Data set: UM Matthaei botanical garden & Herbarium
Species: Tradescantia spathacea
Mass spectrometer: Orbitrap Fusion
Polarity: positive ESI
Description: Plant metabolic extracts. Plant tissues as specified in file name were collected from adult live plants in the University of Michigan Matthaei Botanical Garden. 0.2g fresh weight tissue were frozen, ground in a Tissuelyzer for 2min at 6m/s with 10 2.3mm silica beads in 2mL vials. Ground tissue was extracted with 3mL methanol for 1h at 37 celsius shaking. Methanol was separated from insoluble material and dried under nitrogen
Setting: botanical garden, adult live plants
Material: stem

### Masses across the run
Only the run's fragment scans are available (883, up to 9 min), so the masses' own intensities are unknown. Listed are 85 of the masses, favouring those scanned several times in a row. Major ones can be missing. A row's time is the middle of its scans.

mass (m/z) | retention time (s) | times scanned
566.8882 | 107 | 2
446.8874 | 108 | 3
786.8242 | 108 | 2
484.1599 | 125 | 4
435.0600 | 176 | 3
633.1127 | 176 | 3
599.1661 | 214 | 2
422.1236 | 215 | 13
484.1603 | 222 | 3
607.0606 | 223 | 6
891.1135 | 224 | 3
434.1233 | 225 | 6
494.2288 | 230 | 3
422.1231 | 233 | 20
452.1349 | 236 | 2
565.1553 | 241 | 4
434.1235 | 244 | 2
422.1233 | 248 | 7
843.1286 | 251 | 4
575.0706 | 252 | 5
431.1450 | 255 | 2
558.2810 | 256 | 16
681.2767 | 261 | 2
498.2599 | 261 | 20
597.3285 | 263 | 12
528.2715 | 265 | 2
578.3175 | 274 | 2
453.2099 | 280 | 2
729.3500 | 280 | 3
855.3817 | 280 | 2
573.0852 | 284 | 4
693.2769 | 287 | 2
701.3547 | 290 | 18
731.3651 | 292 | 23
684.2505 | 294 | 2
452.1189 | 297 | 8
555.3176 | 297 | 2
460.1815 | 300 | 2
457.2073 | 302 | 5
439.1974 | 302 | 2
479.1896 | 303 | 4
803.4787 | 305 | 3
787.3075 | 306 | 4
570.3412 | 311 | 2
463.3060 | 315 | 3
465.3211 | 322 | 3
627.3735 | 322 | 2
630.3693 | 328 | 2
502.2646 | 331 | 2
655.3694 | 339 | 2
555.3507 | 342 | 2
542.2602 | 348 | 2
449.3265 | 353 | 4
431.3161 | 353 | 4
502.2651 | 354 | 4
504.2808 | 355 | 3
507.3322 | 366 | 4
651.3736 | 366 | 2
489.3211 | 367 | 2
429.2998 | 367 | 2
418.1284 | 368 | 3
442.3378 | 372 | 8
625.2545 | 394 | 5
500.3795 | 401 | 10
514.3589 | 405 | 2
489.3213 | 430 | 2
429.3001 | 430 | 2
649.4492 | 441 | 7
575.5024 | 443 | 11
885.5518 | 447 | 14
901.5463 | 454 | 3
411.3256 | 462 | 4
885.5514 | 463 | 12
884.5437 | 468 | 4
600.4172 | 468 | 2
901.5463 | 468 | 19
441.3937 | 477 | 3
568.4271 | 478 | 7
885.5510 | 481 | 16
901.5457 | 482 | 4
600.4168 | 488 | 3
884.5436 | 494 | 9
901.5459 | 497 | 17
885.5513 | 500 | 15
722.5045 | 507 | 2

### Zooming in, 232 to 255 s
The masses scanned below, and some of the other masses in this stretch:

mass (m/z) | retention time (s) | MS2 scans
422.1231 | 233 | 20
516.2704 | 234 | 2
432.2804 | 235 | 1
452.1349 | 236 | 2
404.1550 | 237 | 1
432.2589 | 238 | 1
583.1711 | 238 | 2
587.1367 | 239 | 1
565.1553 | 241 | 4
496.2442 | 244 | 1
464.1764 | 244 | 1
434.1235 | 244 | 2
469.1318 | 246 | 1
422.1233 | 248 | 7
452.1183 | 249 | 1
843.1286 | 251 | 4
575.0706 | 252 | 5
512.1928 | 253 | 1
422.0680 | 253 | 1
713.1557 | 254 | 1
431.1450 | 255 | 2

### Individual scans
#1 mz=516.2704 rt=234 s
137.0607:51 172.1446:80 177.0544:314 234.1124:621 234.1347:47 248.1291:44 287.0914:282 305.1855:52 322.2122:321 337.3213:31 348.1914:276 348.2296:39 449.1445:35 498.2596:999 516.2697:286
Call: Ion C27H38N3O7+, likely [M+H]+ of C27H37N3O7; structure open. Class: Phenols.
Annotated peaks:
  137.0607: C8H9O2+
  172.1446: C8H18N3O+
  177.0544: C10H9O3+
  234.1124: C13H16NO3+
  234.1347: C10H20NO5+
  248.1291: C14H18NO3+
  287.0914: C16H15O5+
  305.1855: C17H25N2O3+
  322.2122: C17H28N3O3+
  348.1914: C18H26N3O4+
  498.2596: C27H36N3O6+ (H2O lost)
  516.2697: C27H38N3O7+ (precursor)
Structure candidates for C27H37N3O7 [M+H]+, most likely first:
  COc1cc(C=CC(=O)NCCCNCCCCNC(=O)CC(O)c2ccc(O)c(OC)c2)ccc1O (in silico): 7%
  COc1cc(C=CC(=O)NCCCCNCCCNC(=O)CC(O)c2ccc(O)c(OC)c2)ccc1O (in silico): 7%
  something else: 86%

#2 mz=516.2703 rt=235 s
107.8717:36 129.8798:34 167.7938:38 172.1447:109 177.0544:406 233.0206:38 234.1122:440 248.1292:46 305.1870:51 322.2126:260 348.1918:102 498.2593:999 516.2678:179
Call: Ion C27H38N3O7+, likely [M+H]+ of C27H37N3O7; structure open. Class: Phenols.
Annotated peaks:
  172.1447: C8H18N3O+
  177.0544: C10H9O3+
  234.1122: C13H16NO3+
  248.1292: C14H18NO3+
  305.1870: C17H25N2O3+
  322.2126: C17H28N3O3+
  348.1918: C18H26N3O4+
  498.2593: C27H36N3O6+ (H2O lost)
  516.2678: C27H38N3O7+ (precursor)
Structure candidates for C27H37N3O7 [M+H]+, most likely first:
  COc1cc(C=CC(=O)NCCCNCCCCNC(=O)CC(O)c2ccc(O)c(OC)c2)ccc1O (in silico): 7%
  COc1cc(C=CC(=O)NCCCCNCCCNC(=O)CC(O)c2ccc(O)c(OC)c2)ccc1O (in silico): 7%
  something else: 86%

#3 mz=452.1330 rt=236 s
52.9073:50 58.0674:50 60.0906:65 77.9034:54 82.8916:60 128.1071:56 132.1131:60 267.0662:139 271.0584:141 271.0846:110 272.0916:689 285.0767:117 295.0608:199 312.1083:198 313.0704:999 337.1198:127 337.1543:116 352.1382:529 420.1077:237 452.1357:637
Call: Mass differences fit CH4O to 420.1077. Fragments with one fitting formula: 132.1131 C5H14N3O+, 128.1071 C7H14NO+. Ranked ion formulas (unconfirmed): C16H26N3O10S+ 0.17. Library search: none.

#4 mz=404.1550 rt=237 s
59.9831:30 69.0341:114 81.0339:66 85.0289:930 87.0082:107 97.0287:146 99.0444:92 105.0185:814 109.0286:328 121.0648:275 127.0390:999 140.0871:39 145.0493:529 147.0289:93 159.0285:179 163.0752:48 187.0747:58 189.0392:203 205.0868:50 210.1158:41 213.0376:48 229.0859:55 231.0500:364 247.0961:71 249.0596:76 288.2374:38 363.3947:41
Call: Level 3: related to the [M+NH4]+ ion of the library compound, Cc1cc(OC2OC(COC(=O)CC(=O)O)C(O)C(O)C2O)c(C(C)C)cc1O, with -C2H4 (-28.0313 Da). (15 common, 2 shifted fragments) That gives C17H22O10 ([M+NH4]+). The link is tentative.
Annotated peaks:
  69.0341: C4H5O+
  81.0339: C5H5O+
  85.0289: C4H5O2+
  87.0082: C3H3O3+
  97.0287: C5H5O2+
  99.0444: C5H7O2+
  105.0185: C3H5O4+
  109.0286: C6H5O2+
  121.0648: C8H9O+
  127.0390: C6H7O3+
  145.0493: C6H9O4+
  147.0289: C5H7O5+
  159.0285: C6H7O5+
  163.0752: C10H11O2+
  189.0392: C7H9O6+
  231.0500: C9H11O7+

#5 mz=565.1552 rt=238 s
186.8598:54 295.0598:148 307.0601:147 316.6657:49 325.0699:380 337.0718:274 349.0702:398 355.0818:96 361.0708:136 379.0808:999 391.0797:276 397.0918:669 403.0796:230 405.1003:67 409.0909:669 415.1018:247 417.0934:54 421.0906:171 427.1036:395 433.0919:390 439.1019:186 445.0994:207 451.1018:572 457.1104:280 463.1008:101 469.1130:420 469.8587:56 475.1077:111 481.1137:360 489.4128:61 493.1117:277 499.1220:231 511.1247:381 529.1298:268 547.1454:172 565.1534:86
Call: Ion formula C26H29O14+; adduct and structure open. Class: Flavonoids.
Annotated peaks:
  295.0598: C17H11O5+
  307.0601: C18H11O5+
  325.0699: C18H13O6+
  337.0718: C19H13O6+
  355.0818: C19H15O7+
  397.0918: C21H17O8+
  403.0796: C23H15O7+
  415.1018: C21H19O9+
  421.0906: C23H17O8+
  427.1036: C22H19O9+
  433.0919: C24H17O8+
  439.1019: C23H19O9+
  445.0994: C18H21O13+
  451.1018: C24H19O9+
  463.1008: C25H19O9+
  469.1130: C24H21O10+
  475.1077: C19H23O14+ (C7H6 lost)
  481.1137: C25H21O10+
  493.1117: C26H21O10+
  499.1220: C25H23O11+
  511.1247: C26H23O11+ (3 H2O lost)
  547.1454: C26H27O13+ (H2O lost)
  565.1534: C26H29O14+ (precursor)

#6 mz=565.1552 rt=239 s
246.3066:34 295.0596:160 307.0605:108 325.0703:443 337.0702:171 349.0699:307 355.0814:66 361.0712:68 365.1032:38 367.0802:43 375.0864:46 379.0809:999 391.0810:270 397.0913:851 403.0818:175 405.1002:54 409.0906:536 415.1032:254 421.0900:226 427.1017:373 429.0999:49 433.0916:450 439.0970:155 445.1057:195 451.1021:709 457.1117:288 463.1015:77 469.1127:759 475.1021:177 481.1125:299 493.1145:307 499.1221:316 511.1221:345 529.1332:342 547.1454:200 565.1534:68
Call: Ion formula C26H29O14+; adduct and structure open. Class: Flavonoids.
Annotated peaks:
  295.0596: C17H11O5+
  307.0605: C18H11O5+
  325.0703: C18H13O6+
  337.0702: C19H13O6+
  355.0814: C19H15O7+
  367.0802: C20H15O7+
  397.0913: C21H17O8+
  403.0818: C23H15O7+
  415.1032: C21H19O9+
  421.0900: C23H17O8+
  427.1017: C22H19O9+
  433.0916: C24H17O8+
  451.1021: C24H19O9+
  457.1117: C23H21O10+
  463.1015: C25H19O9+
  469.1127: C24H21O10+
  475.1021: C26H19O9+
  481.1125: C25H21O10+
  493.1145: C26H21O10+
  499.1221: C25H23O11+
  511.1221: C26H23O11+ (3 H2O lost)
  529.1332: C26H25O12+ (2 H2O lost)
  547.1454: C26H27O13+ (H2O lost)
  565.1534: C26H29O14+ (precursor)

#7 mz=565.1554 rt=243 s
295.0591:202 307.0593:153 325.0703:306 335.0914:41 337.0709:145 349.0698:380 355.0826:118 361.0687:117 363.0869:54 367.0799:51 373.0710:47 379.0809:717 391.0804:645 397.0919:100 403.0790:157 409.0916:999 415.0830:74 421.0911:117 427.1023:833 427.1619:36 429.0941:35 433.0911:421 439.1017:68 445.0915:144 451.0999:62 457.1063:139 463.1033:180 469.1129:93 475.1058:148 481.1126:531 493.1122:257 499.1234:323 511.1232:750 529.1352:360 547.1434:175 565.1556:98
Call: [M+H]+, C26H28O14, O=c1cc(-c2ccc(O)cc2)oc2c(C3OC(CO)C(O)C(O)C3O)c(O)c(C3OCC(O)C(O)C3O)c(O)c12, Isoschaftoside [level 2] The spectrum does not separate it from Schaftoside (O=c1cc(-c2ccc(O)cc2)oc2c(C3OCC(O)C(O)C3O)c(O)c(C3OC(CO)C(O)C(O)C3O)c(O)c12). Compound class: Flavonoids.
Annotated peaks:
  295.0591: C17H11O5+
  307.0593: C18H11O5+
  325.0703: C18H13O6+
  337.0709: C19H13O6+
  355.0826: C19H15O7+
  367.0799: C20H15O7+
  415.0830: C24H15O7+
  421.0911: C23H17O8+
  427.1023: C22H19O9+
  433.0911: C24H17O8+
  439.1017: C23H19O9+
  445.0915: C25H17O8+
  463.1033: C25H19O9+
  481.1126: C25H21O10+
  493.1122: C26H21O10+
  499.1234: C25H23O11+
  511.1232: C26H23O11+ (3 H2O lost)
  529.1352: C26H25O12+ (2 H2O lost)
  565.1556: C26H29O14+ (precursor)

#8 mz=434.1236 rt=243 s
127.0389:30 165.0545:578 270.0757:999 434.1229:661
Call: Ranked ion formulas (unconfirmed): C24H20NO7+ 0.82. If C24H20NO7+: peaks explained: 270.0757 C15H12NO4+, 165.0545 C9H9O3+. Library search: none.

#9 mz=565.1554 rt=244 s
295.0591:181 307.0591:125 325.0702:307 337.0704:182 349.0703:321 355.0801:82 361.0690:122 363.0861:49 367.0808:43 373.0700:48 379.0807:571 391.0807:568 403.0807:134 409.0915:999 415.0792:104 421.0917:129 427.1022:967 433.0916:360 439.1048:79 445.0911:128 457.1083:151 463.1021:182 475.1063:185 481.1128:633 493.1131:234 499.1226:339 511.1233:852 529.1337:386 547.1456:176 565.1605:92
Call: Neutral formula C26H28O14 ([M+H]+); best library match Isoschaftoside, SMILES O=c1cc(-c2ccc(O)cc2)oc2c(C3OC(CO)C(O)C(O)C3O)c(O)c(C3OCC(O)C(O)C3O)c(O)c12. The spectrum does not separate it from Schaftoside (O=c1cc(-c2ccc(O)cc2)oc2c(C3OCC(O)C(O)C3O)c(O)c(C3OC(CO)C(O)C(O)C3O)c(O)c12). (Phenylpropanoids and polyketides / Flavonoids).
Annotated peaks:
  295.0591: C17H11O5+
  307.0591: C18H11O5+
  325.0702: C18H13O6+
  337.0704: C19H13O6+
  355.0801: C19H15O7+
  367.0808: C20H15O7+
  403.0807: C23H15O7+
  421.0917: C23H17O8+
  427.1022: C22H19O9+
  433.0916: C24H17O8+
  439.1048: C23H19O9+
  445.0911: C25H17O8+
  463.1021: C25H19O9+
  475.1063: C19H23O14+ (C7H6 lost)
  481.1128: C25H21O10+
  493.1131: C26H21O10+
  499.1226: C25H23O11+
  511.1233: C26H23O11+ (3 H2O lost)
  529.1337: C26H25O12+ (2 H2O lost)
  565.1605: C26H29O14+ (precursor)

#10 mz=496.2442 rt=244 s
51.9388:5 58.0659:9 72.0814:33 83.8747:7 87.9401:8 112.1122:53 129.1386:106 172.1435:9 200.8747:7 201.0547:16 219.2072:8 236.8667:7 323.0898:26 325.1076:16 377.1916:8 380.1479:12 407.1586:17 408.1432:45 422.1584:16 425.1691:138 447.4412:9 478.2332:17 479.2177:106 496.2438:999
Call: Ion C27H34N3O6+, likely [M+H]+ of C27H33N3O6; structure open.
Annotated peaks:
  58.0659: C3H8N+
  72.0814: C4H10N+
  112.1122: C7H14N+
  129.1386: C7H17N2+
  201.0547: C12H9O3+
  323.0898: C17H13N3O4+•
  325.1076: C19H17O5+
  380.1479: C22H22NO5+
  407.1586: C23H23N2O5+ (C4H11NO lost)
  408.1432: C23H22NO6+ (C4H12N2 lost)
  422.1584: C24H24NO6+ (C3H10N2 lost)
  425.1691: C23H25N2O6+ (C4H9N lost)
  478.2332: C27H32N3O5+ (H2O lost)
  479.2177: C27H31N2O6+ (NH3 lost)
  496.2438: C27H34N3O6+ (precursor)
Structure candidates for C27H33N3O6 [M+H]+, most likely first:
  COc1ccc2cc1Oc1cc(cc(OC)c1O)C=CC(=O)NCCCCNCCCNC(=O)C=C2: 11%
  COc1cc2cc(OC)c1C=CC(=O)NCCCCNCCCNC(=O)C=Cc1ccc(O)c(c1)O2: 9%
  COc1c2ccc(c1OC)Oc1cc(ccc1O)C=CC(=O)NCCCNCCCCNC(=O)C=C2: 8%
  something else: 72%

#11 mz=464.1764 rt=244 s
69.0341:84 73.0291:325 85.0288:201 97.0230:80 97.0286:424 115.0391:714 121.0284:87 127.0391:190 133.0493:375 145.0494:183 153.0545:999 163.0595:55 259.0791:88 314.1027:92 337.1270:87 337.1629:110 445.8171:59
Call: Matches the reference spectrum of Gaultherin. Formula C19H26O12, ion [M+NH4]+, structure O(CC1OC(Oc2ccccc2C(=O)OC)C(O)C(O)C1O)C1OCC(O)C(O)C1O. A positional isomer or stereoisomer could give the same spectrum. Class: Organic oxygen compounds > Organooxygen compounds.
Annotated peaks:
  69.0341: C4H5O+
  73.0291: C3H5O2+
  85.0288: C4H5O2+
  97.0286: C5H5O2+
  115.0391: C5H7O3+
  121.0284: C7H5O2+
  127.0391: C6H7O3+
  133.0493: C5H9O4+
  145.0494: C6H9O4+
  153.0545: C8H9O3+
  163.0595: C6H11O5+

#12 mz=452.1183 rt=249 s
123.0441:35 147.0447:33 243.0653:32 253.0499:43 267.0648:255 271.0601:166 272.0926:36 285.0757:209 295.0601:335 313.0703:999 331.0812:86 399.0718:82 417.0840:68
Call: Ion formula probably C20H22NO11+. This scan alone may not settle the call.
Annotated peaks:
  253.0499: C15H9O4+
  267.0648: C16H11O4+
  271.0601: C15H11O5+
  285.0757: C16H13O5+
  295.0601: C17H11O5+
  313.0703: C17H13O6+
  331.0812: C17H15O7+
  399.0718: C20H15O9+ (2 H2O + NH3 lost)
  417.0840: C20H17O10+ (H2O + NH3 lost)

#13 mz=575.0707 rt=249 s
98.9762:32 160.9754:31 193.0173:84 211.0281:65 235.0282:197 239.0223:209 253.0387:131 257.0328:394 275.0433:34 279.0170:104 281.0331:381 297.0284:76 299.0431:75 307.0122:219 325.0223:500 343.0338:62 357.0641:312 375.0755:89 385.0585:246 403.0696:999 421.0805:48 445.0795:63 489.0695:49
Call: Level 4: C22H22O16S | [M+H]+.
Annotated peaks:
  193.0173: C6H9O5S+
  211.0281: C6H11O6S+
  235.0282: C8H11O6S+
  239.0223: C7H11O7S+
  253.0387: C8H13O7S+
  257.0328: C7H13O8S+
  279.0170: C9H11O8S+
  281.0331: C9H13O8S+
  297.0284: C9H13O9S+
  299.0431: C9H15O9S+
  307.0122: C10H11O9S+
  325.0223: C10H13O10S+
  343.0338: C10H15O11S+
  357.0641: C15H17O8S+
  385.0585: C16H17O9S+
  403.0696: C16H19O10S+
  445.0795: C18H21O11S+
  489.0695: C19H21O13S+ (C3H2O3 lost)

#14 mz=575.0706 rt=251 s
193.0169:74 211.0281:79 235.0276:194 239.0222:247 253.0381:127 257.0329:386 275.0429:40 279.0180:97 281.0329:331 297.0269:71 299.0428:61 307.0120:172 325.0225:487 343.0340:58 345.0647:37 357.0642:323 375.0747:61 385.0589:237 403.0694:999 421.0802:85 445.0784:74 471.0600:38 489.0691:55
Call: C22H23O16S+ fits the precursor's mass; [M+H]+ of C22H22O16S. Structure not assigned.
Annotated peaks:
  193.0169: C6H9O5S+
  211.0281: C6H11O6S+
  235.0276: C8H11O6S+
  239.0222: C7H11O7S+
  253.0381: C8H13O7S+
  257.0329: C7H13O8S+
  275.0429: C7H15O9S+
  279.0180: C9H11O8S+
  281.0329: C9H13O8S+
  297.0269: C9H13O9S+
  299.0428: C9H15O9S+
  307.0120: C10H11O9S+
  325.0225: C10H13O10S+
  357.0642: C15H17O8S+
  375.0747: C15H19O9S+
  385.0589: C16H17O9S+
  403.0694: C16H19O10S+
  489.0691: C19H21O13S+ (C3H2O3 lost)

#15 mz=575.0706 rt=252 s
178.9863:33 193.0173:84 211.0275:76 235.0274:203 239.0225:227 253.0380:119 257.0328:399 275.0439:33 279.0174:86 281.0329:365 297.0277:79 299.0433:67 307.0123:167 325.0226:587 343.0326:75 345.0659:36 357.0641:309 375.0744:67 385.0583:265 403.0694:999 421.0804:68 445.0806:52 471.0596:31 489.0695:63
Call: Ion C22H23O16S+; neutral C22H22O16S, RDBE 12; structure open.
Annotated peaks:
  193.0173: C6H9O5S+
  211.0275: C6H11O6S+
  235.0274: C8H11O6S+
  239.0225: C7H11O7S+
  253.0380: C8H13O7S+
  257.0328: C7H13O8S+
  279.0174: C9H11O8S+
  281.0329: C9H13O8S+
  297.0277: C9H13O9S+
  299.0433: C9H15O9S+
  307.0123: C10H11O9S+
  325.0226: C10H13O10S+
  343.0326: C10H15O11S+
  357.0641: C15H17O8S+
  375.0744: C15H19O9S+
  385.0583: C16H17O9S+
  403.0694: C16H19O10S+
  489.0695: C19H21O13S+ (C3H2O3 lost)

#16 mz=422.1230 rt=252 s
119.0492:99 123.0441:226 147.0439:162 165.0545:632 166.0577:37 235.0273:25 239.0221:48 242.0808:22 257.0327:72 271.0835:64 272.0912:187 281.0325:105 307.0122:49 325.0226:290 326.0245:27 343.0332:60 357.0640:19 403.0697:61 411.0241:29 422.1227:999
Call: Ranked ion formulas (unconfirmed): C23H20NO7+ 0.76; C15H24N3O9S+ 0.16. If right, neutral C23H19NO7, [M+H]+. If C23H20NO7+: fragment formulas: 272.0912 C15H14NO4+, 165.0545 C9H9O3+, 147.0439 C9H7O2+, 123.0441 C7H7O2+, 119.0492 C8H7O+. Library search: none.

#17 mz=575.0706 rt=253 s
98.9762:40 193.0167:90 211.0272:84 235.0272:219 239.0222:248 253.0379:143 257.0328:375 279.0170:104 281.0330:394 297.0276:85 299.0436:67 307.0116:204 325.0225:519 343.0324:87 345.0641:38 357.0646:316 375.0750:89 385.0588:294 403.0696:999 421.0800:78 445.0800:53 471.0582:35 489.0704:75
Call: Ranked ion formulas (unconfirmed): C22H23O16S+ 0.90. If right, neutral C22H22O16S, [M+H]+. If C22H23O16S+: fragments: 489.0704 C19H21O13S+, 445.0800 C18H21O11S+, 403.0696 C16H19O10S+, 385.0588 C16H17O9S+, 375.0750 C15H19O9S+, 357.0646 C15H17O8S+, 343.0324 C10H15O11S+, 325.0225 C10H13O10S+, 307.0116 C10H11O9S+, 299.0436 C9H15O9S+, 297.0276 C9H13O9S+, 281.0330 C9H13O8S+, 279.0170 C9H11O8S+, 257.0328 C7H13O8S+, 253.0379 C8H13O7S+, 239.0222 C7H11O7S+, 235.0272 C8H11O6S+, 211.0272 C6H11O6S+, 193.0167 C6H9O5S+. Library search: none.

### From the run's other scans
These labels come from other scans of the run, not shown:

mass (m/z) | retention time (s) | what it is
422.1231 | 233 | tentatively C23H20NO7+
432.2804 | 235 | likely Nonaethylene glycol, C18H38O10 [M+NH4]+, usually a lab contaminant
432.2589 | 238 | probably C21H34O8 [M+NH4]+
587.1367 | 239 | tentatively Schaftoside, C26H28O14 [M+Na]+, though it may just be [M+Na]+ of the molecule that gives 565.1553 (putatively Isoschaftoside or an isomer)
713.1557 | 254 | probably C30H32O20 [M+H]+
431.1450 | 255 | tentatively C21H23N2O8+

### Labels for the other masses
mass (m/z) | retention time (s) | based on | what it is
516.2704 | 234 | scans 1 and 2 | probably C27H37N3O7 [M+H]+
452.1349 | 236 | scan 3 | unknown
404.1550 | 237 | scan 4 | probably C17H22O10 [M+NH4]+
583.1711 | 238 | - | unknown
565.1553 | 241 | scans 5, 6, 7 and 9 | putatively Isoschaftoside or an isomer, C26H28O14 [M+H]+
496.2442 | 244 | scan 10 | probably C27H33N3O6 [M+H]+
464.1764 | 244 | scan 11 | putatively Gaultherin or an isomer, C19H26O12 [M+NH4]+
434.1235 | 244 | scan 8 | unknown
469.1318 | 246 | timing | probably [M+Na]+ of the molecule that gives 464.1764 (putatively Gaultherin or an isomer)
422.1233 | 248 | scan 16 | unknown
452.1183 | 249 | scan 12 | tentatively C20H22NO11+
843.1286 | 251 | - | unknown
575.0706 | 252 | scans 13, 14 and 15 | probably C22H22O16S [M+H]+
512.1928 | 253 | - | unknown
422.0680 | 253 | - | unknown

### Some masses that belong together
- At 244 s, 2 masses probably come from one molecule, putatively Gaultherin or an isomer (C19H26O12): 464.1764 [M+NH4]+ and 469.1318 [M+Na]+.